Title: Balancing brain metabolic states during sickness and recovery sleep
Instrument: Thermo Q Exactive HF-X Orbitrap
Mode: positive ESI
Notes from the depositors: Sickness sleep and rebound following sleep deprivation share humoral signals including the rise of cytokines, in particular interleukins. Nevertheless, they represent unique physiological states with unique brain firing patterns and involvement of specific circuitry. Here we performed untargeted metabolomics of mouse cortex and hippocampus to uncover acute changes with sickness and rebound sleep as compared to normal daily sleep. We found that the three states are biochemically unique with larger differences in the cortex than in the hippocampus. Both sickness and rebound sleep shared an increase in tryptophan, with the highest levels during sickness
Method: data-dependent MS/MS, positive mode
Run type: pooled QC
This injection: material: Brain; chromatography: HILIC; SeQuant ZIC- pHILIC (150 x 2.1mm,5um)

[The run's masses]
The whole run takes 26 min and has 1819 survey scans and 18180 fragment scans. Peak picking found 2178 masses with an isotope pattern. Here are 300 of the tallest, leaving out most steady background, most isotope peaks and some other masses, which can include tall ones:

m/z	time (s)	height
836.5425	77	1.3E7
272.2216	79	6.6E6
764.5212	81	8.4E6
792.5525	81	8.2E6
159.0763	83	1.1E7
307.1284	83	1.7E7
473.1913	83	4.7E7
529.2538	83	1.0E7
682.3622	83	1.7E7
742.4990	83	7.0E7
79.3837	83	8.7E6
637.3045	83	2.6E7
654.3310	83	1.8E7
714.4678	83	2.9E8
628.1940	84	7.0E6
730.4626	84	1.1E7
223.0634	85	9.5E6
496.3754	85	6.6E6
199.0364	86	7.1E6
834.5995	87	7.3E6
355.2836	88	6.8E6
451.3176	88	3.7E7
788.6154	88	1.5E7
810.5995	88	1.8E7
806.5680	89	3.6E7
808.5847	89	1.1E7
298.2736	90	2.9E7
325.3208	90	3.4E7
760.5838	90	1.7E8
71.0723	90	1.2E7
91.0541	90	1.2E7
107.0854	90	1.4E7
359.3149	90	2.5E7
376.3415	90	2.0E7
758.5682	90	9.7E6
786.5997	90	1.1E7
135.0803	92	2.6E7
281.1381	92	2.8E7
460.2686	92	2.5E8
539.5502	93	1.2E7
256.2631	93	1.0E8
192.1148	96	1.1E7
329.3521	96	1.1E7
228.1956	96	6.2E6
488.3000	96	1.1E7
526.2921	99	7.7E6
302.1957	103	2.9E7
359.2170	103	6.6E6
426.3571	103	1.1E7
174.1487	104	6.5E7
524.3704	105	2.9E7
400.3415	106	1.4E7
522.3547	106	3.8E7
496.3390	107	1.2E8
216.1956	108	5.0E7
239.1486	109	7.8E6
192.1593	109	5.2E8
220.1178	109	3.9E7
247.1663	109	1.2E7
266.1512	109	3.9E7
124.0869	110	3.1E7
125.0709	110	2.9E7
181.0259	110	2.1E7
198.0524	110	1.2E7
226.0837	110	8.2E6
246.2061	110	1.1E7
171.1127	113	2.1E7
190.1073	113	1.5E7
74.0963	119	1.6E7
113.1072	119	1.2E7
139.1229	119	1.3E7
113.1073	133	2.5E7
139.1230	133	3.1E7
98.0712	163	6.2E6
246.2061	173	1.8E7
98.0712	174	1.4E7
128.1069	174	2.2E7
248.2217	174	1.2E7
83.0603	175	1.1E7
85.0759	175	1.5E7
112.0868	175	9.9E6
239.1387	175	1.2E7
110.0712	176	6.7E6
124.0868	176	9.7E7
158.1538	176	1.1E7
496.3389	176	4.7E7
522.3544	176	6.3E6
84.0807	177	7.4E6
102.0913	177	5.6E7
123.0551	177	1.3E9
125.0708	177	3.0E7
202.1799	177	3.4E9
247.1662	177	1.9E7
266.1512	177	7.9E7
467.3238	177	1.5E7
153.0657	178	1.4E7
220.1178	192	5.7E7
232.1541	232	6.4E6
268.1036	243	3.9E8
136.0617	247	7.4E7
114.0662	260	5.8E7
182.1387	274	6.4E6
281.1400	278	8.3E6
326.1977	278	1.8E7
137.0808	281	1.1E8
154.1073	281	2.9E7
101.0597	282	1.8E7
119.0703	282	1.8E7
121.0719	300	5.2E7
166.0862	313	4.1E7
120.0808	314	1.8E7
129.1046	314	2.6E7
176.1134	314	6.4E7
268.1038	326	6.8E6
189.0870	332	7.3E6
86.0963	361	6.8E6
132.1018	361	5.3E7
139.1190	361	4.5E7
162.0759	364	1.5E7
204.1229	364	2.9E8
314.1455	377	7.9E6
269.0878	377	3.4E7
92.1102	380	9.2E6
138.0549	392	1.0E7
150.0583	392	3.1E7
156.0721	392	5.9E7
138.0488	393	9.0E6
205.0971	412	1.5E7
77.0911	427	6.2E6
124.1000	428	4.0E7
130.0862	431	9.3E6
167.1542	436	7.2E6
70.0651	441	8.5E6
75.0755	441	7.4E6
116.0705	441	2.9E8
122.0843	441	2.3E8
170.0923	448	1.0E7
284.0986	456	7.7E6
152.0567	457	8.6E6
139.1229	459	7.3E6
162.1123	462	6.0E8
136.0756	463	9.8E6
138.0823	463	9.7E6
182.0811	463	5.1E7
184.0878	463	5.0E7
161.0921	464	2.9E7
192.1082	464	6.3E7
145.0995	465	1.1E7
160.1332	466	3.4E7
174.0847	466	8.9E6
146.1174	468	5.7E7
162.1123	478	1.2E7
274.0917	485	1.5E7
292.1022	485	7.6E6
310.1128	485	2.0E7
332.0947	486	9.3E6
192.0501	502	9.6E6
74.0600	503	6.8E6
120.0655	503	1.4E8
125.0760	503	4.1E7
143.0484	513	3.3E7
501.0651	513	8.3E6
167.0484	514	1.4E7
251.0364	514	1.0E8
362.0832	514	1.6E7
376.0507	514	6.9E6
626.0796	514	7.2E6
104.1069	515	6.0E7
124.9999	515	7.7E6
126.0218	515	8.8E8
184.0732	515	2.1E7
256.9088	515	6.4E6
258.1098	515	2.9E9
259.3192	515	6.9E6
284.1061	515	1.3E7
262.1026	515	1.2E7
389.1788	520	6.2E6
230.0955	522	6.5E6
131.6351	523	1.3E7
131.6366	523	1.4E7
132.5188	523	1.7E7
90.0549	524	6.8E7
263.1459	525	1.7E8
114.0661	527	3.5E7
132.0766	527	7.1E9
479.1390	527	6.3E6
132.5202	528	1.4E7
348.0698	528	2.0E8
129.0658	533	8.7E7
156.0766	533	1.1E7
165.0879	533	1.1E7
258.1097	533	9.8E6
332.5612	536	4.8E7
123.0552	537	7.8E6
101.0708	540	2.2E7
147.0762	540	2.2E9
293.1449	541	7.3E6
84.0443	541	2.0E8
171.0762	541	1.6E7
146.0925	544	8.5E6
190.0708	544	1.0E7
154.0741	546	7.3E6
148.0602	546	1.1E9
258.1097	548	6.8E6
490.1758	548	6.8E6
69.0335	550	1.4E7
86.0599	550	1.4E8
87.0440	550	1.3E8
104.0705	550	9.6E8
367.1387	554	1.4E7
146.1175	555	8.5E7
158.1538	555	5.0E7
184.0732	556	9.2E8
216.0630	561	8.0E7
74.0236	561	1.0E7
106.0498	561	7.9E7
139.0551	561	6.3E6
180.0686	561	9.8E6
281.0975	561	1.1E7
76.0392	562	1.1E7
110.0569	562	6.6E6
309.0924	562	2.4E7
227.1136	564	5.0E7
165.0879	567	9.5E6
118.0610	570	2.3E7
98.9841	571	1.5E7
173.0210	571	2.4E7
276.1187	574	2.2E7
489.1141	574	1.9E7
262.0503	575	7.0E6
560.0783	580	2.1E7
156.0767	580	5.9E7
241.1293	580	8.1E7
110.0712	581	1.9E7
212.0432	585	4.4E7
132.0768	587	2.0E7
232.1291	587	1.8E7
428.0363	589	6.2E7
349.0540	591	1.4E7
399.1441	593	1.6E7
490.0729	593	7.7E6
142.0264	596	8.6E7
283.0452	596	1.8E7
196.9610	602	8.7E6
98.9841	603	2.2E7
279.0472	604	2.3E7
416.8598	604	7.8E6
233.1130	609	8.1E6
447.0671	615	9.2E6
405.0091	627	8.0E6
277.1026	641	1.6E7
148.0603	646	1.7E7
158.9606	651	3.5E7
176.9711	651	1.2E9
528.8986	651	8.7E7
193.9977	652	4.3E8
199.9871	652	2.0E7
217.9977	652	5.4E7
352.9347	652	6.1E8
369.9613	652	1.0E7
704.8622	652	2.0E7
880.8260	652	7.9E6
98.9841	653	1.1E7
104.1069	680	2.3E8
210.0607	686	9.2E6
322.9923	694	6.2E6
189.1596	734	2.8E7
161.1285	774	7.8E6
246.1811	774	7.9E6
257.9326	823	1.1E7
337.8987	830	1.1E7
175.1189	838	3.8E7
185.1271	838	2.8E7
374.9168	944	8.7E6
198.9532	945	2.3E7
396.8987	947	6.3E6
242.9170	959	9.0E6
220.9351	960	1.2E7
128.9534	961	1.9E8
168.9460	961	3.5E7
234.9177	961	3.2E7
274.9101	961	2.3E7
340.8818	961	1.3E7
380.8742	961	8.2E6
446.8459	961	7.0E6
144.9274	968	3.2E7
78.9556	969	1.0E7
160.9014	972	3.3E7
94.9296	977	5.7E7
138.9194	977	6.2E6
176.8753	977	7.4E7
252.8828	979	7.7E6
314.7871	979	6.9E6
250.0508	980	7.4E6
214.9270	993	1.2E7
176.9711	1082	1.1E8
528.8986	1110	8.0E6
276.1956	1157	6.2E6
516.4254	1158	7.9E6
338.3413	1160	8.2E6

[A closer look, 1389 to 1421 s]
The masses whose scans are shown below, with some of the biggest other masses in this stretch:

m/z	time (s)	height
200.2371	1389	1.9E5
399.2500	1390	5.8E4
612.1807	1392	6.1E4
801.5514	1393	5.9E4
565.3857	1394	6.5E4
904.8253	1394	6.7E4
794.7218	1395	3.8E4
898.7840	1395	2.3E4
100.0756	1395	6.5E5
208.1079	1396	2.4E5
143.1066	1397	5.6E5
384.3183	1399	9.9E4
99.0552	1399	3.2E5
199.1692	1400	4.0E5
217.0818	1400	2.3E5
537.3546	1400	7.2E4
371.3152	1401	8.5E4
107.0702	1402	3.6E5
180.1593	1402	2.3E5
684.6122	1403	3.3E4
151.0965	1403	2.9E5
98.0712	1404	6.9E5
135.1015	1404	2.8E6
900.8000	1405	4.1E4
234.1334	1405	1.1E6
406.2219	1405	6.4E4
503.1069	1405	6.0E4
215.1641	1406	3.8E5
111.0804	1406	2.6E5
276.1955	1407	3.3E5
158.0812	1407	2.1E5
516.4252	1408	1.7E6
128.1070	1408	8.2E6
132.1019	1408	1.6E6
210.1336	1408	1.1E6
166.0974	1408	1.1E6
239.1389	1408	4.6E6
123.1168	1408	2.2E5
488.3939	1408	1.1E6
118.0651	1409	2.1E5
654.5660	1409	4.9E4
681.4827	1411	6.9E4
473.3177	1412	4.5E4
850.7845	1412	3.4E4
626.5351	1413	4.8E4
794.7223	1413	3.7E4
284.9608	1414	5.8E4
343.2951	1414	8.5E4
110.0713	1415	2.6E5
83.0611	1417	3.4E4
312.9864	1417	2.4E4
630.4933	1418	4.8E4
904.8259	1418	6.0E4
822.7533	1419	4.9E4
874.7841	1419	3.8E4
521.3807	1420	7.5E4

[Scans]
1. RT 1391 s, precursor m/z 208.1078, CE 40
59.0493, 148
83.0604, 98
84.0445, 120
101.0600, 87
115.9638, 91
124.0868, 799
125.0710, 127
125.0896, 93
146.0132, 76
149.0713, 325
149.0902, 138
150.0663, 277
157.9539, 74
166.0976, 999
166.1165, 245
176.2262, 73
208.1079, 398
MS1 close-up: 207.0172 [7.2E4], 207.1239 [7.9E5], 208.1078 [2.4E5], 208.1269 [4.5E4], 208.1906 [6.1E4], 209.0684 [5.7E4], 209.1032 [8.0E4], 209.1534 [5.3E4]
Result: Composition C10H14N3O2+; not identified further.
Peak assignments: m/z 59.0493 C3H7O+; m/z 83.0604 C4H7N2+; m/z 84.0445 C4H6NO+; m/z 101.0600 C5H9O2+; m/z 124.0868 C6H10N3+ (C4H4O2 lost); m/z 125.0710 C6H9N2O+ (C4H5NO lost); m/z 149.0713 C8H9N2O+ (C2H5NO lost); m/z 150.0663 C7H8N3O+ (C3H6O lost); m/z 166.0976 C8H12N3O+ (C2H2O lost); m/z 208.1079 precursor

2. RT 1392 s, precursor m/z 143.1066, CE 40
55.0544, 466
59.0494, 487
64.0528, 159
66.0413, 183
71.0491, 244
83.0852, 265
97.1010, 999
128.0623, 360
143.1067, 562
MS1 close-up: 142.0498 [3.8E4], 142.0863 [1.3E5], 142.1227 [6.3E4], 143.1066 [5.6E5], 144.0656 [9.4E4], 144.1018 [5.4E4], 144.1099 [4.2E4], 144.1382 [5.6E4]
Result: C8H15O2+; most likely C8H14O2 as [M+H]+. No structure assigned.
Peak assignments: m/z 55.0544 C4H7+ (C4H8O2 lost); m/z 59.0494 C3H7O+ (C5H8O lost); m/z 71.0491 C4H7O+ (C4H8O lost); m/z 83.0852 C6H11+ (C2H4O2 lost); m/z 97.1010 C7H13+ (CH2O2 lost); m/z 143.1067 precursor

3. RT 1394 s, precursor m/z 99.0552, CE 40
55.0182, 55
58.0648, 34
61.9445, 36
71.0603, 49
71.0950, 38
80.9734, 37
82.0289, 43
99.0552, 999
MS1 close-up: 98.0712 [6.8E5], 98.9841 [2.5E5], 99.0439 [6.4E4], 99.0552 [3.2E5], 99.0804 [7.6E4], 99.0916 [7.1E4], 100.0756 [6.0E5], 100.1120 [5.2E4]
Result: Composition C4H7N2O+; not identified further.
Peak assignments: m/z 55.0182 C3H3O+ (CH4N2 lost); m/z 71.0603 C3H7N2+ (CO lost); m/z 82.0289 C4H4NO+ (NH3 lost); m/z 99.0552 precursor

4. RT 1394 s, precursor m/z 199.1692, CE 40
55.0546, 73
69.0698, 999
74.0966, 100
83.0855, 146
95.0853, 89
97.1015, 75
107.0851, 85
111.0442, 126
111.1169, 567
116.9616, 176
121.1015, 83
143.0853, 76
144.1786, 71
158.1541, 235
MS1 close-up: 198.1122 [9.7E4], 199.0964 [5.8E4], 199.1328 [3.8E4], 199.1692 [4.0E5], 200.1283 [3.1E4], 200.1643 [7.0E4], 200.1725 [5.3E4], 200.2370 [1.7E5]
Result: Composition C12H23O2+; not identified further.
Peak assignments: m/z 55.0546 C4H7+; m/z 69.0698 C5H9+; m/z 83.0855 C6H11+; m/z 95.0853 C7H11+; m/z 97.1015 C7H13+; m/z 107.0851 C8H11+; m/z 111.1169 C8H15+ (C4H8O2 lost); m/z 121.1015 C9H13+

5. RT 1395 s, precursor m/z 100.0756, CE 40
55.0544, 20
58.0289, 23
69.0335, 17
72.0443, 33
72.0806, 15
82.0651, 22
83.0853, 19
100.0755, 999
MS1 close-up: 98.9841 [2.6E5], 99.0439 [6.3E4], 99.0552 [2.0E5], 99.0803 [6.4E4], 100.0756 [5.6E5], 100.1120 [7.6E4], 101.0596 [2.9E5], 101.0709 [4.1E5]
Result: Composition C5H10NO+; not identified further.
Peak assignments: m/z 55.0544 C4H7+ (CH3NO lost); m/z 58.0289 C2H4NO+ (C3H6 lost); m/z 69.0335 C4H5O+ (CH5N lost); m/z 72.0443 C3H6NO+ (C2H4 lost); m/z 72.0806 C4H10N+ (CO lost); m/z 82.0651 C5H8N+ (H2O lost); m/z 100.0755 precursor

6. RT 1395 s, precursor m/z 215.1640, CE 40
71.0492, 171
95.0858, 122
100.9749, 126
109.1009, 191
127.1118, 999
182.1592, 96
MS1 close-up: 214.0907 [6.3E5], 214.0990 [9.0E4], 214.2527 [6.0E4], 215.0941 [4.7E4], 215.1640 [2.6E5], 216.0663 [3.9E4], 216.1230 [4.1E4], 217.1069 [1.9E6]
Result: Composition C12H23O3+; not identified further.
Peak assignments: m/z 71.0492 C4H7O+; m/z 95.0858 C7H11+; m/z 109.1009 C8H13+; m/z 127.1118 C8H15O+ (C4H8O2 lost)

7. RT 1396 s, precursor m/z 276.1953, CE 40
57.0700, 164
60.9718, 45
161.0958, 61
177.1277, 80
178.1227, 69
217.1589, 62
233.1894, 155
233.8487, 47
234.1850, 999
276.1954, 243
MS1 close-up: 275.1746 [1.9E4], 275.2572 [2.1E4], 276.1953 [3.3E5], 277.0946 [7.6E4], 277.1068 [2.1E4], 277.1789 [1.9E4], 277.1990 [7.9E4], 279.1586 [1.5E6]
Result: Composition C17H26NO2+; not identified further.
Candidates for C17H25NO2 [M+H]+, with the chance of each: CC(C)(C)c1cc(C2CC(=O)N2)cc(C(C)(C)C)c1O (in silico) 0.10; 3-(3,5-ditert-butyl-2-hydroxyphenyl)prop-2-enamide, CC(C)(C)c1cc(C=CC(N)=O)c(O)c(C(C)(C)C)c1 0.03; other 0.87
Peak assignments: m/z 57.0700 C4H9+; m/z 161.0958 C11H13O+; m/z 177.1277 C12H17O+ (C5H9NO lost); m/z 178.1227 C11H16NO+ (C6H10O lost); m/z 217.1589 C15H21O+ (C2H5NO lost); m/z 233.1894 C16H25O+ (HNCO lost); m/z 234.1850 C15H24NO+ (C2H2O lost); m/z 276.1954 precursor

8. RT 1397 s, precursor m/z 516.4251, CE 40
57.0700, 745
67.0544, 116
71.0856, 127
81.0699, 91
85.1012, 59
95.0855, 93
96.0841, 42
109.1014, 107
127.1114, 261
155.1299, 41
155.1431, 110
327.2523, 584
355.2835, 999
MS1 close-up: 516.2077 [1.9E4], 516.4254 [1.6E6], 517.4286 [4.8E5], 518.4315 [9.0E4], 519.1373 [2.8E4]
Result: C29H58NO6+; most likely C29H54O6 as [M+NH4]+. No structure assigned. Class: Glycerolipids.
Peak assignments: m/z 57.0700 C4H9+; m/z 67.0544 C5H7+; m/z 71.0856 C5H11+; m/z 81.0699 C6H9+; m/z 85.1012 C6H13+; m/z 95.0855 C7H11+; m/z 109.1014 C8H13+; m/z 127.1114 C8H15O+; m/z 155.1431 C10H19O+; m/z 327.2523 C19H35O4+; m/z 355.2835 C21H39O4+

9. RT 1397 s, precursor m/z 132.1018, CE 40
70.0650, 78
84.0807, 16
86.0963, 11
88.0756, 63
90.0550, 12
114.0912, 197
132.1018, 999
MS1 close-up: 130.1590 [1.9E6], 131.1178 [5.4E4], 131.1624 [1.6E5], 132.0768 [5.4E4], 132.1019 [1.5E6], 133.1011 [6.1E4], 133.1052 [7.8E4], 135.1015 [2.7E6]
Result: Level 3: C6H13NO2 | [M+H]+ | 4-(2-Hydroxyethyl)morpholine or isomer | OCCN1CCOCC1.
Peak assignments: m/z 70.0650 C4H8N+ (C2H6O2 lost); m/z 84.0807 C5H10N+ (CH4O2 lost); m/z 86.0963 C5H12N+ (CH2O2 lost); m/z 88.0756 C4H10NO+ (C2H4O lost); m/z 114.0912 C6H12NO+ (H2O lost); m/z 132.1018 precursor

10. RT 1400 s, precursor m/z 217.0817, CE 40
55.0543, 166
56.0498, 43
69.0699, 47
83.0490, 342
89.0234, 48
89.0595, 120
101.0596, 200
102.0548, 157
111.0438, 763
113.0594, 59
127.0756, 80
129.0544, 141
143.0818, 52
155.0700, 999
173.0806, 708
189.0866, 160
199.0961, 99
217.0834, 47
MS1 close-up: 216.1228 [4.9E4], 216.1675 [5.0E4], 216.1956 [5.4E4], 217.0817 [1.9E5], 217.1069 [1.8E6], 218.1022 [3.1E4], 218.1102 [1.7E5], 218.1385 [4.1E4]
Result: C8H13N2O5+; most likely C8H12N2O5 as [M+H]+. No structure assigned. The spectrum may be mixed.
Peak assignments: m/z 55.0543 C4H7+; m/z 56.0498 C3H6N+; m/z 69.0699 C5H9+; m/z 83.0490 C5H7O+; m/z 89.0234 C3H5O3+; m/z 89.0595 C4H9O2+; m/z 101.0596 C5H9O2+; m/z 102.0548 C4H8NO2+; m/z 111.0438 C6H7O2+; m/z 113.0594 C6H9O2+; m/z 127.0756 C7H11O2+ (CH2N2O3 lost); m/z 129.0544 C6H9O3+ (C2H4N2O2 lost); m/z 143.0818 C6H11N2O2+ (C2H2O3 lost); m/z 189.0866 C7H13N2O4+ (CO lost); m/z 217.0834 precursor

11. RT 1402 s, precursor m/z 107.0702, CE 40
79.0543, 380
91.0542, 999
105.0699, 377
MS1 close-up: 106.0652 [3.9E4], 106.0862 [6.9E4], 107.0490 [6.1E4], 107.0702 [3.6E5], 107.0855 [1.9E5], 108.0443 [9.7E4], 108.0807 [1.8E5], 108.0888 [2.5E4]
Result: C4H11O3+; most likely C4H10O3 as [M+H]+. No structure assigned. Much of the strong signal is not assigned to this ion.

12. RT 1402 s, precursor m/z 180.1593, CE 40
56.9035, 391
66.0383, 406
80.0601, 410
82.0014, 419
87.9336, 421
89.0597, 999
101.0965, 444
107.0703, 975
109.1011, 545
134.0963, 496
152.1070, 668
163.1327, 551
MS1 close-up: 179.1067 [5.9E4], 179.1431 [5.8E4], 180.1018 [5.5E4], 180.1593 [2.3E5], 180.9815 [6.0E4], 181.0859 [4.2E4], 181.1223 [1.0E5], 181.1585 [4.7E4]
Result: Composition C8H22NO3+; not identified further.
Peak assignments: m/z 89.0597 C4H9O2+; m/z 101.0965 C6H13O+; m/z 107.0703 C4H11O3+ (C4H11N lost); m/z 109.1011 C8H13+; m/z 163.1327 C8H19O3+ (NH3 lost)

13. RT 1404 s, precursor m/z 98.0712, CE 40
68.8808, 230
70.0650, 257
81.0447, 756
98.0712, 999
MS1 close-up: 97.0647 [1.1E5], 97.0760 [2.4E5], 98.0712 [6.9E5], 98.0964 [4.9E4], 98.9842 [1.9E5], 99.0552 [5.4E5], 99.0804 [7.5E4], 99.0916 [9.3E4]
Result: C4H8N3+; most likely C4H7N3 as [M+H]+. No structure assigned.
Peak assignments: m/z 81.0447 C4H5N2+ (NH3 lost); m/z 98.0712 precursor

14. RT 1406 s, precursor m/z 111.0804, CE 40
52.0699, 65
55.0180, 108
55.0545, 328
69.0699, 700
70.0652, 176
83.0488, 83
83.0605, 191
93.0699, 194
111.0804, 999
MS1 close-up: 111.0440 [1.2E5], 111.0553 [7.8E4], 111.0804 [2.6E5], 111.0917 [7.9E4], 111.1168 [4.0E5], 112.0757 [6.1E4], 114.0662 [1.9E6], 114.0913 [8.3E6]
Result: Precursor loses C2H2O to 69.0699. Fragments with one fitting formula: 93.0699 C7H9+, 83.0605 C4H7N2+, 83.0488 C5H7O+, 70.0652 C4H8N+, 69.0699 C5H9+, 55.0545 C4H7+, 55.0180 C3H3O+. The spectrum may be mixed.

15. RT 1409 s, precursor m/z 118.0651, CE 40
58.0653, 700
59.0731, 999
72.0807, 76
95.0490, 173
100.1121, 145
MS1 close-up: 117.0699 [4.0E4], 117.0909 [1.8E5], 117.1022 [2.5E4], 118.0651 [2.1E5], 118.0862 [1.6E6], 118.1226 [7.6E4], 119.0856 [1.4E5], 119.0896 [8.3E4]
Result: Composition C8H8N+; not identified further. The spectrum may be mixed.

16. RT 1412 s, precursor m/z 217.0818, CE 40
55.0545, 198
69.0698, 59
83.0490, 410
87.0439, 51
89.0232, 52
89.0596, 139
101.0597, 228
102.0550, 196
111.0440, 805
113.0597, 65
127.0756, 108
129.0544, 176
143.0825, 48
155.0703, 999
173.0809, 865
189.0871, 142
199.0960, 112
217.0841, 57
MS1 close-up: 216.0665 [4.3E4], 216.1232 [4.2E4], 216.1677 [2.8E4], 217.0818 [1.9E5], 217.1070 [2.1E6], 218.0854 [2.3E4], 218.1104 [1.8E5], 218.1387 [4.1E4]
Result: C8H13N2O5+; most likely C8H12N2O5 as [M+H]+. No structure assigned. The spectrum may be mixed.
Peak assignments: m/z 55.0545 C4H7+; m/z 69.0698 C5H9+; m/z 83.0490 C5H7O+; m/z 87.0439 C4H7O2+; m/z 89.0232 C3H5O3+; m/z 89.0596 C4H9O2+; m/z 101.0597 C5H9O2+; m/z 102.0550 C4H8NO2+; m/z 111.0440 C6H7O2+; m/z 113.0597 C6H9O2+; m/z 127.0756 C7H11O2+ (CH2N2O3 lost); m/z 129.0544 C6H9O3+ (C2H4N2O2 lost); m/z 189.0871 C7H13N2O4+ (CO lost); m/z 217.0841 precursor

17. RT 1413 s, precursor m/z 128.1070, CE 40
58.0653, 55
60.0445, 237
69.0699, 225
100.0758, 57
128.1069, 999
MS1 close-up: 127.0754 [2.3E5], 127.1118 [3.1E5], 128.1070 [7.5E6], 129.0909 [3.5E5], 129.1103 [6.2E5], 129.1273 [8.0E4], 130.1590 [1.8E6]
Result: Composition C7H14NO+; not identified further.
Peak assignments: m/z 58.0653 C3H8N+ (C4H6O lost); m/z 60.0445 C2H6NO+ (C5H8 lost); m/z 69.0699 C5H9+ (C2H5NO lost); m/z 100.0758 C5H10NO+ (C2H4 lost); m/z 128.1069 precursor

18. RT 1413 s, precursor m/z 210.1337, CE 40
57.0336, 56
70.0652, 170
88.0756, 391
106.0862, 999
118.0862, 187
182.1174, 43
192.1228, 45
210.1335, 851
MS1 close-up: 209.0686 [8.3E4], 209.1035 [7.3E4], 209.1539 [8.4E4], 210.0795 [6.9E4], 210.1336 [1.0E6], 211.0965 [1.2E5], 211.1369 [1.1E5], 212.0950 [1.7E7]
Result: Composition C8H20NO5+; not identified further. Class: Organonitrogen compounds.
Peak assignments: m/z 57.0336 C3H5O+; m/z 70.0652 C4H8N+; m/z 88.0756 C4H10NO+; m/z 106.0862 C4H12NO2+; m/z 118.0862 C5H12NO2+ (C3H8O3 lost); m/z 192.1228 C8H18NO4+ (H2O lost); m/z 210.1335 precursor

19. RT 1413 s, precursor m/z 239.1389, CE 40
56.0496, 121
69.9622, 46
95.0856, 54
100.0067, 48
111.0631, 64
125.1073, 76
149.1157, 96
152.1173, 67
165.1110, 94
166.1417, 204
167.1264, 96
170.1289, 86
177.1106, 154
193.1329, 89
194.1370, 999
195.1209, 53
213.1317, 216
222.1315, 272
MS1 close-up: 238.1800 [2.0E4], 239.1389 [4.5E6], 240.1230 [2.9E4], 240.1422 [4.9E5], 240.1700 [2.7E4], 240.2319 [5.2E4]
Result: Ion formula probably C12H19N2O3+. Another ion of the same compound would help confirm this. Much of the strong signal is not assigned to this ion.

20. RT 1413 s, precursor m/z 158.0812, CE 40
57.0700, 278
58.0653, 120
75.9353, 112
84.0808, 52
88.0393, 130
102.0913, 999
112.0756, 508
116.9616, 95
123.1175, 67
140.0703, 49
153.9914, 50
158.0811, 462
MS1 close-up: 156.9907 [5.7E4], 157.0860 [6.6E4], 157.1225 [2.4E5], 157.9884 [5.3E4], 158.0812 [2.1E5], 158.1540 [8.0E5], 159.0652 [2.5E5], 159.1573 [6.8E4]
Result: C7H12NO3+; most likely C7H11NO3 as [M+H]+. No structure assigned. The spectrum may be mixed.
Peak assignments: m/z 57.0700 C4H9+; m/z 58.0653 C3H8N+; m/z 84.0808 C5H10N+ (C2H2O3 lost); m/z 88.0393 C3H6NO2+ (C4H6O lost); m/z 102.0913 C5H12NO+ (C2O2 lost); m/z 112.0756 C6H10NO+ (CH2O2 lost); m/z 140.0703 C7H10NO2+ (H2O lost); m/z 158.0811 precursor

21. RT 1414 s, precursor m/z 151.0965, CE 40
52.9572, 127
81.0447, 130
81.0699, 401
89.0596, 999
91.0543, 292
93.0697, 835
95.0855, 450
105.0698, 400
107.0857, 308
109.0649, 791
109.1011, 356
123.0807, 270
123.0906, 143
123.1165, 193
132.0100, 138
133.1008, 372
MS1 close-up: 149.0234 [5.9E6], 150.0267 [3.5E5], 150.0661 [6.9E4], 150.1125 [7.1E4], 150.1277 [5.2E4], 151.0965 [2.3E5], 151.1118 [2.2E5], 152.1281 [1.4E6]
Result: Ion formula probably C6H15O4+. A better scan would help confirm this. Much of the strong signal is not assigned to this ion. The spectrum may be mixed.

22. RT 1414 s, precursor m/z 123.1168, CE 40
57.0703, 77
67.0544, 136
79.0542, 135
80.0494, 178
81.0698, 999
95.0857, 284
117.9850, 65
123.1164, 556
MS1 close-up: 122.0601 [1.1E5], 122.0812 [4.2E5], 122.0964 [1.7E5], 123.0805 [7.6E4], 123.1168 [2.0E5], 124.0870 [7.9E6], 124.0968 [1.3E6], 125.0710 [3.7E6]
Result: Composition C9H15+; not identified further.
Peak assignments: m/z 57.0703 C4H9+ (C5H6 lost); m/z 67.0544 C5H7+ (C4H8 lost); m/z 79.0542 C6H7+ (C3H8 lost); m/z 81.0698 C6H9+ (C3H6 lost); m/z 95.0857 C7H11+ (C2H4 lost); m/z 123.1164 precursor

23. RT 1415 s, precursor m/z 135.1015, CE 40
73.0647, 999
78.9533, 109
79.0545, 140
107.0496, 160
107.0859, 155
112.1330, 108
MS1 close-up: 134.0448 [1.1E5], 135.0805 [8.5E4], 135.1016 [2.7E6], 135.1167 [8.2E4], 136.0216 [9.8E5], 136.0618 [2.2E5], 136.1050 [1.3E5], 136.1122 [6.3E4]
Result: C6H15O3+; most likely C6H14O3 as [M+H]+. No structure assigned. Class: Organooxygen compounds.
Candidates for C6H14O3 [M+H]+, with the chance of each: 2-(2-Ethoxyethoxy)ethanol, CCOCCOCCO 0.25; other 0.75
Peak assignments: m/z 73.0647 C4H9O+ (C2H6O2 lost)

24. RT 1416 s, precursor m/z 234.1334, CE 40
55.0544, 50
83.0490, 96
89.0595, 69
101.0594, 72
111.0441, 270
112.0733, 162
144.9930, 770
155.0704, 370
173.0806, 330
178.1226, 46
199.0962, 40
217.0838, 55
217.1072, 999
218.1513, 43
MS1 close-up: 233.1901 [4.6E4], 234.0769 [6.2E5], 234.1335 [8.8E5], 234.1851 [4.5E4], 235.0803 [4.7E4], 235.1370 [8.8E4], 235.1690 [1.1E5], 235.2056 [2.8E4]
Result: Likely Lactone G (AA-DEG), O=C1CCCCC(=O)OCCOCCO1 or a close isomer (C10H16O5, [M+NH4]+).
Candidates for C10H16O5 [M+NH4]+, with the chance of each: Lactone G (AA-DEG), O=C1CCCCC(=O)OCCOCCO1 0.39; 9,10-dimethyl-1,4,7-trioxacycloundecane-8,11-dione, CC1C(=O)OCCOCCOC(=O)C1C 0.03; other 0.58
Peak assignments: m/z 55.0544 C4H7+; m/z 83.0490 C5H7O+; m/z 89.0595 C4H9O2+; m/z 101.0594 C5H9O2+; m/z 111.0441 C6H7O2+; m/z 155.0704 C8H11O3+; m/z 173.0806 C8H13O4+ (C2H7NO lost); m/z 199.0962 C10H15O4+ (H2O + NH3 lost); m/z 217.1072 C10H17O5+ (NH3 lost)

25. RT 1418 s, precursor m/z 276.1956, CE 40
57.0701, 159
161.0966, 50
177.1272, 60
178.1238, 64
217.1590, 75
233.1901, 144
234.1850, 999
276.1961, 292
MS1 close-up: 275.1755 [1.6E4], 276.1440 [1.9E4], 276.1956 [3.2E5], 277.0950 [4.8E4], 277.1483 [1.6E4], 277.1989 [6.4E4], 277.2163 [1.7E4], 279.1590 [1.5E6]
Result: Composition C17H26NO2+; not identified further.
Peak assignments: m/z 57.0701 C4H9+; m/z 161.0966 C11H13O+; m/z 177.1272 C12H17O+ (C5H9NO lost); m/z 217.1590 C15H21O+ (C2H5NO lost); m/z 233.1901 C16H25O+ (HNCO lost); m/z 234.1850 C15H24NO+ (C2H2O lost); m/z 276.1961 precursor

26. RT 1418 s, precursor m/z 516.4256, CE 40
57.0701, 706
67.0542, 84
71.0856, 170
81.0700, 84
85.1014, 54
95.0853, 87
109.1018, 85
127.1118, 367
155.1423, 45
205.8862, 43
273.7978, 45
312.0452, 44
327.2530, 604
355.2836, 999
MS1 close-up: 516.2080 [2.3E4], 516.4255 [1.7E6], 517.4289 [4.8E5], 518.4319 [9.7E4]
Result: C29H58NO6+; most likely C29H54O6 as [M+NH4]+. No structure assigned. Class: Glycerolipids.
Peak assignments: m/z 57.0701 C4H9+; m/z 67.0542 C5H7+; m/z 71.0856 C5H11+; m/z 81.0700 C6H9+; m/z 85.1014 C6H13+; m/z 95.0853 C7H11+; m/z 109.1018 C8H13+; m/z 127.1118 C8H15O+; m/z 155.1423 C10H19O+; m/z 327.2530 C19H35O4+; m/z 355.2836 C21H39O4+

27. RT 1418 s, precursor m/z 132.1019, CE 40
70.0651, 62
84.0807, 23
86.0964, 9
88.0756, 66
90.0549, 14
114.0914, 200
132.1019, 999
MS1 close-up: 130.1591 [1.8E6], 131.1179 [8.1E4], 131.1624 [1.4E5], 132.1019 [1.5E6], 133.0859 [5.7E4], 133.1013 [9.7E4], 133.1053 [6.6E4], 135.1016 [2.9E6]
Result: Formula C6H13NO2, ion [M+H]+. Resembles 4-(2-Hydroxyethyl)morpholine (OCCN1CCOCC1) but not peak for peak; possibly an isomer.
Peak assignments: m/z 70.0651 C4H8N+ (C2H6O2 lost); m/z 84.0807 C5H10N+ (CH4O2 lost); m/z 86.0964 C5H12N+ (CH2O2 lost); m/z 88.0756 C4H10NO+ (C2H4O lost); m/z 114.0914 C6H12NO+ (H2O lost); m/z 132.1019 precursor

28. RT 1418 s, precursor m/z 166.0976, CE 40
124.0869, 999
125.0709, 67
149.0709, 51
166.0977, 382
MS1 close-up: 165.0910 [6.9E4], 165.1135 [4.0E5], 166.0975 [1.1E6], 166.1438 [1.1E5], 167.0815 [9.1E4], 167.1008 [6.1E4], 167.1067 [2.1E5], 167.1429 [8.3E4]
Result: Composition C8H12N3O+; not identified further.
Peak assignments: m/z 124.0869 C6H10N3+ (C2H2O lost); m/z 125.0709 C6H9N2O+ (C2H3N lost); m/z 149.0709 C8H9N2O+ (NH3 lost); m/z 166.0977 precursor

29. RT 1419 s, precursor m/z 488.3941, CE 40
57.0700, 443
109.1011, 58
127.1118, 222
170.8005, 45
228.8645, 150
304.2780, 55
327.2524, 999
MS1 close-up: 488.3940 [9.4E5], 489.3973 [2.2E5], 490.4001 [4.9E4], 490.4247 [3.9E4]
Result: Composition C27H54NO6+; not identified further. Class: Glycerolipids.
Peak assignments: m/z 57.0700 C4H9+; m/z 109.1011 C8H13+; m/z 127.1118 C8H15O+; m/z 327.2524 C19H35O4+

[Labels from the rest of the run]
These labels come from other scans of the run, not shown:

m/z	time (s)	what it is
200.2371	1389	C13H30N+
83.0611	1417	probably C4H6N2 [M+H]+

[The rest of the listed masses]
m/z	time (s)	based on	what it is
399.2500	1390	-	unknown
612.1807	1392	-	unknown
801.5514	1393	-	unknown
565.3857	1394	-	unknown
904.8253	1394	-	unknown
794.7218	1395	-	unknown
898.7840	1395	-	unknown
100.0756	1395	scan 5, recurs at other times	C5H10NO+ (perhaps background, or a peak's tail)
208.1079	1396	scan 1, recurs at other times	C10H14N3O2+ (perhaps background, or a peak's tail)
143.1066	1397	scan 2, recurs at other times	probably C8H14O2 [M+H]+ (perhaps background, or a peak's tail)
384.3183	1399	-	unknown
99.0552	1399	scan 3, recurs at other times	C4H7N2O+ (perhaps background, or a peak's tail)
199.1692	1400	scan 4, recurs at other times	C12H23O2+ (perhaps background, or a peak's tail)
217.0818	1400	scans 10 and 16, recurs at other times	probably C8H12N2O5 [M+H]+ (the spectrum may be mixed) (perhaps background, or a peak's tail)
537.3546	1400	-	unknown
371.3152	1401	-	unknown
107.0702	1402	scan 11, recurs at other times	probably C4H10O3 [M+H]+ (the spectrum may be mixed) (perhaps background, or a peak's tail)
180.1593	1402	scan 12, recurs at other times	C8H22NO3+ (perhaps background, or a peak's tail)
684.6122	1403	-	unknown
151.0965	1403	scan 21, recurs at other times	tentatively C6H15O4+ (the spectrum may be mixed) (perhaps background, or a peak's tail)
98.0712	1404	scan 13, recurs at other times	probably C4H7N3 [M+H]+ (perhaps background, or a peak's tail)
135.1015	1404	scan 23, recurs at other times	probably C6H14O3 [M+H]+ (perhaps background, or a peak's tail)
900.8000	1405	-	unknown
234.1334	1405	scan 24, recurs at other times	likely Lactone G (AA-DEG) or an isomer, C10H16O5 [M+NH4]+, usually a lab contaminant (perhaps background, or a peak's tail)
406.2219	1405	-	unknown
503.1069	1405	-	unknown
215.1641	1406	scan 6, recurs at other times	C12H23O3+ (perhaps background, or a peak's tail)
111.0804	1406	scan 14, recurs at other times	unknown (perhaps background, or a peak's tail)
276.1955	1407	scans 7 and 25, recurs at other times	C17H26NO2+ (perhaps background, or a peak's tail)
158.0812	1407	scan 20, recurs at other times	probably C7H11NO3 [M+H]+ (the spectrum may be mixed) (perhaps background, or a peak's tail)
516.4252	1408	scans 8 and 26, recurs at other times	probably C29H54O6 [M+NH4]+ (perhaps background, or a peak's tail)
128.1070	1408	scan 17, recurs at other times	C7H14NO+ (perhaps background, or a peak's tail)
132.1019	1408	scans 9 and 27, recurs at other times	tentatively 4-(2-Hydroxyethyl)morpholine or an isomer, C6H13NO2 [M+H]+, usually a lab contaminant (perhaps background, or a peak's tail)
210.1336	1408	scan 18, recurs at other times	C8H20NO5+ (perhaps background, or a peak's tail)
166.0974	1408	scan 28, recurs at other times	C8H12N3O+ (perhaps background, or a peak's tail)
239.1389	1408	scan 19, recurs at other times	tentatively C12H19N2O3+ (the spectrum may be mixed) (perhaps background, or a peak's tail)
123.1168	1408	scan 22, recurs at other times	C9H15+ (perhaps background, or a peak's tail)
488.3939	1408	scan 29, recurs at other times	C27H54NO6+ (perhaps background, or a peak's tail)
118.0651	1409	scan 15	probably C8H8N+ (the spectrum may be mixed)
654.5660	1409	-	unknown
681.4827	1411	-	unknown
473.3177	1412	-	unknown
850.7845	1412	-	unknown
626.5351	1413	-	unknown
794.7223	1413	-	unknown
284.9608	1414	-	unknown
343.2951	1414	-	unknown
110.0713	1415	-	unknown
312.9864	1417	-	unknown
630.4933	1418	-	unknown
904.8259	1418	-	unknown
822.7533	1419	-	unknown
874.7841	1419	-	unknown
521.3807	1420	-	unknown